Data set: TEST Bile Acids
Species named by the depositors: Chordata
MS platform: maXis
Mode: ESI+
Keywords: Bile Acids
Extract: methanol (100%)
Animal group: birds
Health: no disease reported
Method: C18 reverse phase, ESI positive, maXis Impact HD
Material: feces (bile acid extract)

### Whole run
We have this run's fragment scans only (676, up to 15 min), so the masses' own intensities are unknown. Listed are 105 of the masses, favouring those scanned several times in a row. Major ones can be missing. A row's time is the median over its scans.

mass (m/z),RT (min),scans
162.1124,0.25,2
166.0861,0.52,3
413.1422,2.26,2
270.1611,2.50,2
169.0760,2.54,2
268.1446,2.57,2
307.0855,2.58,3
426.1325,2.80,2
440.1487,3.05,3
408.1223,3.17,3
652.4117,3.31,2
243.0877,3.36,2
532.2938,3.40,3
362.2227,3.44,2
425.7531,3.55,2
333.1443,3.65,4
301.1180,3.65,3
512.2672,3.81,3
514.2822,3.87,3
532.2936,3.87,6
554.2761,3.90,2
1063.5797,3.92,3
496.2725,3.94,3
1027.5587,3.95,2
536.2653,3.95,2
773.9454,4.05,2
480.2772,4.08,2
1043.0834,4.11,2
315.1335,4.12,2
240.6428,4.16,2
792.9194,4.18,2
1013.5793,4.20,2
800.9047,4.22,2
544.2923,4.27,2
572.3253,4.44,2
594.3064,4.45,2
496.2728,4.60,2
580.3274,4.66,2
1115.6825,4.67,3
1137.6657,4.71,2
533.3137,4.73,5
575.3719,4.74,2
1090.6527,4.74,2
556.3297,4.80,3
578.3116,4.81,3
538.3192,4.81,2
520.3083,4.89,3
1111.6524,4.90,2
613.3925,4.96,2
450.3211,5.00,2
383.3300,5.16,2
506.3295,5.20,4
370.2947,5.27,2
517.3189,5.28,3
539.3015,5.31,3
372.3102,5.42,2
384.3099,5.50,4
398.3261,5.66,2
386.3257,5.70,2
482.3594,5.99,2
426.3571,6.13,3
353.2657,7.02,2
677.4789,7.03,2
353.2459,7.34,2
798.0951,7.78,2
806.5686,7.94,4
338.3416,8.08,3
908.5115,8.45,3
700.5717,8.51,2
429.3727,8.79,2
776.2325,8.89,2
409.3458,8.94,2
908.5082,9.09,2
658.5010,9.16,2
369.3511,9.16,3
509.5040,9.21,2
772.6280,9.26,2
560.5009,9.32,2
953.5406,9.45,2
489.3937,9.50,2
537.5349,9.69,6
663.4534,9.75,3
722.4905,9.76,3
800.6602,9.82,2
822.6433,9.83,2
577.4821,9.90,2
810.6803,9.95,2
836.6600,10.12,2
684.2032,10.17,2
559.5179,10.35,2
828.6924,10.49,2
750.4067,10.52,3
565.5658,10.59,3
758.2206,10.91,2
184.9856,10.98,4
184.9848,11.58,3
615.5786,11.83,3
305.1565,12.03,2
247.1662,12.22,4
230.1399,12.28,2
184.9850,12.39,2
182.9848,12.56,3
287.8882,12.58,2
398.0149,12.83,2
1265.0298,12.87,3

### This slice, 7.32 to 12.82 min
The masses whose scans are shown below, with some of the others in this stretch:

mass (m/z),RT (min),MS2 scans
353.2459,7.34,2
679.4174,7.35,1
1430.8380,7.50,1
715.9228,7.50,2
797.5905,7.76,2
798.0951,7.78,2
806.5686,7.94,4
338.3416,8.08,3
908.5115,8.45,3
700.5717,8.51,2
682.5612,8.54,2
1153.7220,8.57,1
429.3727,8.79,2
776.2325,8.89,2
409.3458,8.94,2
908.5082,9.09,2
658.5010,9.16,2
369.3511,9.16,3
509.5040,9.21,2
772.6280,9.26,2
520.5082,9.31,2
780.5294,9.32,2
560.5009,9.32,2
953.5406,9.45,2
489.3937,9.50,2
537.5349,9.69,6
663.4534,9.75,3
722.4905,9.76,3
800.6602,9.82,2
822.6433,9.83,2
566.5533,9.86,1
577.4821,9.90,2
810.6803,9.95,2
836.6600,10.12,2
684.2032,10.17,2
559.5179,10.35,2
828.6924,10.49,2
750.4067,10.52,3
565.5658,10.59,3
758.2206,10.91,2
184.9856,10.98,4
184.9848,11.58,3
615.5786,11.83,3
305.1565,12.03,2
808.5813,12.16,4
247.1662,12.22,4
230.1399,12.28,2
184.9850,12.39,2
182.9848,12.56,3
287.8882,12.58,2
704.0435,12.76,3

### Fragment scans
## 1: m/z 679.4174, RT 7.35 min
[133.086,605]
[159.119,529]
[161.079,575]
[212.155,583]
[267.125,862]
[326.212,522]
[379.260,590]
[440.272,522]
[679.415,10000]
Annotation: The ion is C39H60NaO8+. This ion alone may not settle the call.

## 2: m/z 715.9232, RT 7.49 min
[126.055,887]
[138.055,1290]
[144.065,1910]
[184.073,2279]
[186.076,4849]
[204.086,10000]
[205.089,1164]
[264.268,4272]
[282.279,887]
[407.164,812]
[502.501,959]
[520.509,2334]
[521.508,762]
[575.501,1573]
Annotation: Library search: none. Formula: undetermined. Small ions: 144.065 C6H10NO3+, 138.055 C7H8NO2+, 126.055 C6H8NO2+.

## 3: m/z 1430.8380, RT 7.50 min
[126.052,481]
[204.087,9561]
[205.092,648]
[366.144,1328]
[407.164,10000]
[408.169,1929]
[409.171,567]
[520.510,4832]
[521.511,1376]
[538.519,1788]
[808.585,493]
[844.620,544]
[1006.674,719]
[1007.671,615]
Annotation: Likely formula C68H123N3O28 ([M+H]+, ion C68H124N3O28+). (p = 0.95). Class: Sphingolipids.
Possible structures for C68H123N3O28 [M+H]+ (probability):
- Forssman d18:1/16:0, CCCCCCCCCCCCCC=CC(O)C(COC1OC(CO)C(OC2OC(CO)C(OC3OC(CO)C(O)C(OC4OC(CO)C(O)C(OC5OC(CO)C(O)C(O)C5NC(C)=O)C4NC(C)=O)C3O)C(O)C2O)C(O)C1O)NC(=O)CCCCCCCCCCCCCCC 0.19
- i-Forssman d18:1/16:0, CCCCCCCCCCCCCC=CC(O)C(COC1OC(CO)C(OC2OC(CO)C(O)C(OC3OC(CO)C(O)C(OC4OC(CO)C(O)C(OC5OC(CO)C(O)C(O)C5NC(C)=O)C4NC(C)=O)C3O)C2O)C(O)C1O)NC(=O)CCCCCCCCCCCCCCC 0.17
- CCCCCCCCCCCCCC=CC(O)C(COC1OC(CO)C(OC2OC(CO)C(OC3OC(CO)C(O)C(OC4OC(COC5OC(CO)C(O)C(O)C5NC(C)=O)C(O)C(O)C4NC(C)=O)C3O)C(O)C2O)C(O)C1O)NC(=O)CCCCCCCCCCCCCCC 0.04
- other 0.60
Assigned peaks:
- 1007.671: C49H99O20+
- 366.144: C20H20N3O4+
- 204.087: C8H14NO5+

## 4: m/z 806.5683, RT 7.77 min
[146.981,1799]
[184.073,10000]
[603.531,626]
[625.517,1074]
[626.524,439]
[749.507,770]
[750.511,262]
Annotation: Likely formula C46H80NO8P ([M+H]+, ion C46H81NO8P+). (p = 0.93). Class: Glycerophospholipids.
Assigned peaks:
- 626.524: C37H73NO4P+ (C9H8O4 lost)
- 184.073: C5H15NO4P+

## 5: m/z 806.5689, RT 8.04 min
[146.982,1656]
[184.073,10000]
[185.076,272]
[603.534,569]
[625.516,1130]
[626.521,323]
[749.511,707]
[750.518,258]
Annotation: Likely formula C46H80NO8P ([M+H]+, ion C46H81NO8P+). (p = 0.93). Class: Glycerophospholipids.
Assigned peaks:
- 749.511: C43H74O8P+ (C3H7N lost)
- 603.534: C39H71O4+
- 184.073: C5H15NO4P+

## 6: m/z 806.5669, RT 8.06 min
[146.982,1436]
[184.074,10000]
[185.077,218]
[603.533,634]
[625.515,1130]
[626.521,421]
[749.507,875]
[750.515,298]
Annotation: Likely formula C46H80NO8P ([M+H]+, ion C46H81NO8P+). (p = 0.93). Class: Glycerophospholipids.
Assigned peaks:
- 625.515: C34H74O7P+ (C12H7NO lost)
- 603.533: C39H71O4+
- 184.074: C5H15NO4P+

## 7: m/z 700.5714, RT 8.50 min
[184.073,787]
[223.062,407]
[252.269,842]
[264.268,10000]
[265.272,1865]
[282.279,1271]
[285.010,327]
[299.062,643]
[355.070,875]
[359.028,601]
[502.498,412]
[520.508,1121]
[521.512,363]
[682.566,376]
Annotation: HexCer 18:1;O2/16:0, C40H77NO8, [M+H]+; hexosylceramide by its class-specific fragments.
Assigned peaks:
- 520.508: C34H66NO2+ (C6H12O6 lost)
- 502.498: C34H64NO+ (C6H14O7 lost)
- 282.279: C18H36NO+
- 264.268: C18H34N+
- 252.269: C17H34N+

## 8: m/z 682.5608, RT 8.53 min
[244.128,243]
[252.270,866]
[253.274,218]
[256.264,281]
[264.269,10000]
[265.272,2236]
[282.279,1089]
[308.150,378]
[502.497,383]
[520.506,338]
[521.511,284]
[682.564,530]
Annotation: Appears at about the same time as scan 7, and the two masses fit one molecule, C40H77NO8, as [M+H]+ there and [M+H-H2O]+ here. Tentatively the lipid HexCer 34:1;O2 (C40H77NO8, [M+H-H2O]+). This ion alone may not settle the call. (p = 0.54).
Assigned peaks:
- 682.564: C40H76NO7+ precursor
- 282.279: C18H36NO+
- 264.269: C18H34N+

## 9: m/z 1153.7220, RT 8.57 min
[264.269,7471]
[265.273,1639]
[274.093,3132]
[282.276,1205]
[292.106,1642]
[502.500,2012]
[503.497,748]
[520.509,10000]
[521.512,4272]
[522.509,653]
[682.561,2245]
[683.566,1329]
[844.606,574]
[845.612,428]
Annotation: The ion is C57H105N2O21+.

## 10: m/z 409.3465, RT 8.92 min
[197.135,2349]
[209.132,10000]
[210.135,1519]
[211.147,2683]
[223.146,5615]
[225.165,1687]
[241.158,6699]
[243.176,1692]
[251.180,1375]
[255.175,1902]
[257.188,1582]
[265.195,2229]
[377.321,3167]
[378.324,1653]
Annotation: Best ion formula, uncertain: C29H45O+. (p = 0.60).
Possible structures for C29H44O [M+H]+ (probability):
- COC1CCC2(C)C(=CC=C3C2=CCC2(C)C3CCC2C(C)C=CC(C)C(C)C)C1 0.36
- COC1CCc2c(c(C)cc3c2CCC2(C)C3CCC2C(C)C=CC(C)C(C)C)C1 (in silico) 0.03
- other 0.61
Assigned peaks:
- 377.321: C28H41+ (CH4O lost)
- 265.195: C20H25+ (C9H20O lost)
- 255.175: C18H23O+ (C11H22 lost)
- 251.180: C19H23+ (C10H22O lost)
- 241.158: C17H21O+ (C12H24 lost)
- 211.147: C16H19+ (C13H26O lost)
- 209.132: C16H17+

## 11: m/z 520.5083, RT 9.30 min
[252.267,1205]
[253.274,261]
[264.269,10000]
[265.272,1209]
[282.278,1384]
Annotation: Lipid: Cer 18:1;O2/16:0 (C34H67NO3, [M+H-H2O]+).
Assigned peaks:
- 282.278: C18H36NO+
- 264.269: C18H34N+

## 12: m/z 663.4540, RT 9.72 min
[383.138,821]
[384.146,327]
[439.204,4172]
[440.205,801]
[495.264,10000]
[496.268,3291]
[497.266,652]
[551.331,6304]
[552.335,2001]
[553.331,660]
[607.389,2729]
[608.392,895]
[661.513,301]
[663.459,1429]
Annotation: Neutral formula C42H63O4P ([M+H]+); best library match Tris(2,4-di-tert-butylphenyl)phosphate, SMILES c1cc(C(C)(C)C)cc(C(C)(C)C)c1OP(=O)(Oc1ccc(C(C)(C)C)cc1C(C)(C)C)Oc1ccc(C(C)(C)C)cc1C(C)(C)C. Compound class: Organic phosphoric acids and derivatives.
Assigned peaks:
- 663.459: C42H64O4P+ precursor
- 607.389: C38H56O4P+ (C4H8 lost)
- 495.264: C30H40O4P+ (C12H24 lost)
- 439.204: C26H32O4P+

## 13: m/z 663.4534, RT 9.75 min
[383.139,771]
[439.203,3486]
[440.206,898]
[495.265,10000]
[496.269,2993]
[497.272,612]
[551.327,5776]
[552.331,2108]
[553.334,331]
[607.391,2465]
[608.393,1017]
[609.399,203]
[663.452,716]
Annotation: C42H63O4P, seen as [M+H]+. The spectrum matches Tris(2,4-di-tert-butylphenyl)phosphate, CC(C)(C)c1ccc(OP(=O)(Oc2ccc(C(C)(C)C)cc2C(C)(C)C)Oc2ccc(C(C)(C)C)cc2C(C)(C)C)c(C(C)(C)C)c1 (MSI level 2). Class: Organic acids and derivatives / Organic phosphoric acids and derivatives.
Assigned peaks:
- 663.452: C42H64O4P+ precursor
- 607.391: C38H56O4P+ (C4H8 lost)
- 551.327: C34H48O4P+ (C8H16 lost)
- 495.265: C30H40O4P+ (C12H24 lost)
- 439.203: C26H32O4P+
- 383.139: C22H24O4P+

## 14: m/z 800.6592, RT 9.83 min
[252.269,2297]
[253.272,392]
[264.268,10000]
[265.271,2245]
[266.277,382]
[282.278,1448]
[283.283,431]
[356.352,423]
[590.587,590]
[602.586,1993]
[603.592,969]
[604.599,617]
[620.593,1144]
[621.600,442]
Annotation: Likely formula C46H89NO9 ([M+H]+, ion C46H90NO9+). (p = 0.99). Class: Fatty Acyls.
Assigned peaks:
- 602.586: C40H76NO2+ (C6H14O7 lost)
- 590.587: C39H76NO2+
- 356.352: C22H46NO2+
- 282.278: C18H36NO+
- 264.268: C18H34N+
- 252.269: C17H34N+

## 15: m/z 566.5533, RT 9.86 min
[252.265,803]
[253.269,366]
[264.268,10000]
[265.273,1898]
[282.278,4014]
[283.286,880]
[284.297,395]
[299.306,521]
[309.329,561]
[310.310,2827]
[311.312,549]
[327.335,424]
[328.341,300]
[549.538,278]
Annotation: Tentatively the lipid Cer 36:1;O2 (C36H71NO3, [M+H]+). (p = 0.58).
Assigned peaks:
- 310.310: C20H40NO+
- 282.278: C18H36NO+
- 264.268: C18H34N+

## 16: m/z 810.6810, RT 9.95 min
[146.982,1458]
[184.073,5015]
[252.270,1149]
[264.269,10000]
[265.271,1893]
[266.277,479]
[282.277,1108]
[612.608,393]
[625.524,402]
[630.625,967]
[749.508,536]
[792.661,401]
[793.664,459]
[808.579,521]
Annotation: HexCer 18:1;O2/24:1, C48H91NO8, [M+H]+; hexosylceramide by its class-specific fragments.
Assigned peaks:
- 264.269: C18H34N+

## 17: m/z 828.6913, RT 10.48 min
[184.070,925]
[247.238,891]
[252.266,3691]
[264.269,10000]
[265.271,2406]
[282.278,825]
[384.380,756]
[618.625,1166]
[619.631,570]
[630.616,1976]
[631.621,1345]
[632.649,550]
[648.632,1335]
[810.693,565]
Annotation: Tentatively the lipid HexCer 42:1;O3 (C48H93NO9, [M+H]+). The call may need more than this one scan. (p = 0.58).
Assigned peaks:
- 630.616: C42H80NO2+ (C6H14O7 lost)
- 282.278: C18H36NO+
- 264.269: C18H34N+

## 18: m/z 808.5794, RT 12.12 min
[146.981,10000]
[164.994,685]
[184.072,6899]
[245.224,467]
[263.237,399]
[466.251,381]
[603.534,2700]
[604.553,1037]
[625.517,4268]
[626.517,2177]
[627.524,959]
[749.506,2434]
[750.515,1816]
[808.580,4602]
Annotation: Ion C44H84NNaO8P+; neutral C44H84NO8P, RDBE 4; structure open.
Assigned peaks:
- 808.580: C44H84NNaO8P+ precursor
- 750.515: C41H76NaO8P+•
- 749.506: C41H75NaO8P+ (C3H9N lost)
- 146.981: C2H5NaO4P+

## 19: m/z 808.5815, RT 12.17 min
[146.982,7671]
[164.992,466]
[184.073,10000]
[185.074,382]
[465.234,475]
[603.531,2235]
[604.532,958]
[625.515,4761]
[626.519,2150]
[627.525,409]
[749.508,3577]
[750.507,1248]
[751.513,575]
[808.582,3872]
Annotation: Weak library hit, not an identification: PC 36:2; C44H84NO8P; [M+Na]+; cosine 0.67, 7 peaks. Formula: undetermined. Neutral losses: C3H9N to 749.508.

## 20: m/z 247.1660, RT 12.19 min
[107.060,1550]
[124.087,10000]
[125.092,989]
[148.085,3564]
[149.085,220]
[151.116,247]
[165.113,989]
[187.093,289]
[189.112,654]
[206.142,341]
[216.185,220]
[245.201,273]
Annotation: The ion is C12H19N6+. This ion alone may not settle the call. (p = 0.91).
Assigned peaks:
- 165.113: C8H13N4+ (C4H6N2 lost)
- 124.087: C6H10N3+ (C6H9N3 lost)
- 107.060: C6H7N2+ (C6H12N4 lost)

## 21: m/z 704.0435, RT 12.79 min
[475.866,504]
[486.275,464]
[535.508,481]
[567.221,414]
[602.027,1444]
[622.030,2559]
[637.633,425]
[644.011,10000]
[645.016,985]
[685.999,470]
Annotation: C19H22ClF3N3O20+ fits the precursor's mass; [M+H]+ of C19H21ClF3N3O20. Structure not assigned.
Assigned peaks:
- 644.011: C18H18ClF3NO19+ (CH4N2O lost)

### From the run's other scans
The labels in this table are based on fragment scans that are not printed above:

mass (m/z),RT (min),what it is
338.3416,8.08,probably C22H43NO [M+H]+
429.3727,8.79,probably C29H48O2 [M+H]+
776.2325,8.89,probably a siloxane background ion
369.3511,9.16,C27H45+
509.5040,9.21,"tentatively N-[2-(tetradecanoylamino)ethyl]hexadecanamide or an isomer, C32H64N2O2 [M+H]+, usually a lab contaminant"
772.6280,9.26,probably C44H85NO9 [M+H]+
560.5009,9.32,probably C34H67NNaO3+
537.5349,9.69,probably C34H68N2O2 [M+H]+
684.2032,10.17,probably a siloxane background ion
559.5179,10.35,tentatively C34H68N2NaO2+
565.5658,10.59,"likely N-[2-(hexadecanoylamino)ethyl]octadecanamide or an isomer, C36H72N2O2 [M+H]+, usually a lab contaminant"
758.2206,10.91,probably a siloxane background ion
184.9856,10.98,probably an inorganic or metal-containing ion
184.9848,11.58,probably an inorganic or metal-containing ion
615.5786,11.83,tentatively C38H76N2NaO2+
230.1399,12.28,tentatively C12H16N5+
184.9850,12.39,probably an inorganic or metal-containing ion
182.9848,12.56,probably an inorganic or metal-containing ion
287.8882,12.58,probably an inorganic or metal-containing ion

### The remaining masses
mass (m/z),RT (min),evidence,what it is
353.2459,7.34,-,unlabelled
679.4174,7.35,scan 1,probably C39H60NaO8+
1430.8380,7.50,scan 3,probably C68H123N3O28 [M+H]+
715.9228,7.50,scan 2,unlabelled
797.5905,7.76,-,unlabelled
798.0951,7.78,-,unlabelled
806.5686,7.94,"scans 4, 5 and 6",probably C46H80NO8P [M+H]+
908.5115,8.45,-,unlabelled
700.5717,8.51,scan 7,"HexCer 18:1;O2/16:0, C40H77NO8 [M+H]+"
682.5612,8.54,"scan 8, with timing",probably [M+H-H2O]+ of the molecule that gives 700.5717 (HexCer 18:1;O2/16:0)
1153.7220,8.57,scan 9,probably C57H105N2O21+
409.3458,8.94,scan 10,tentatively C29H45O+
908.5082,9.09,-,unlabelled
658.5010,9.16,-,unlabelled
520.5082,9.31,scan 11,"Cer 18:1;O2/16:0, C34H67NO3 [M+H-H2O]+"
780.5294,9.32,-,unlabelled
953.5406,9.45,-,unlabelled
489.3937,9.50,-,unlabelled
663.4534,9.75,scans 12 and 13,"putatively Tris(2,4-di-tert-butylphenyl)phosphate, C42H63O4P [M+H]+, usually a lab contaminant"
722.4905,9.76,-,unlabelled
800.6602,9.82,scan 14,probably C46H89NO9 [M+H]+
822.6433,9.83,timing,probably [M+Na]+ of the molecule that gives 800.6602 (C46H89NO9)
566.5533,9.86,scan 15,"tentatively Cer 36:1;O2, C36H71NO3 [M+H]+"
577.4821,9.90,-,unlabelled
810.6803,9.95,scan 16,"HexCer 18:1;O2/24:1, C48H91NO8 [M+H]+"
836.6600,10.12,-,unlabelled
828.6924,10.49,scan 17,"tentatively HexCer 42:1;O3, C48H93NO9 [M+H]+"
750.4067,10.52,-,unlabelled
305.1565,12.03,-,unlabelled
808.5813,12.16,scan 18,C44H84NNaO8P+
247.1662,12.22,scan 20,probably C12H19N6+
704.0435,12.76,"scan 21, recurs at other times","probably C19H21ClF3N3O20 [M+H]+ (perhaps background, or a peak's tail)"

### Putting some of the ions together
- At 8.51 min, 2 masses probably come from one molecule, HexCer 18:1;O2/16:0 (C40H77NO8): 700.5717 [M+H]+ and 682.5612 [M+H-H2O]+.
- At 9.82 min, 2 masses probably come from one molecule, C46H89NO9: 800.6602 [M+H]+ and 822.6433 [M+Na]+.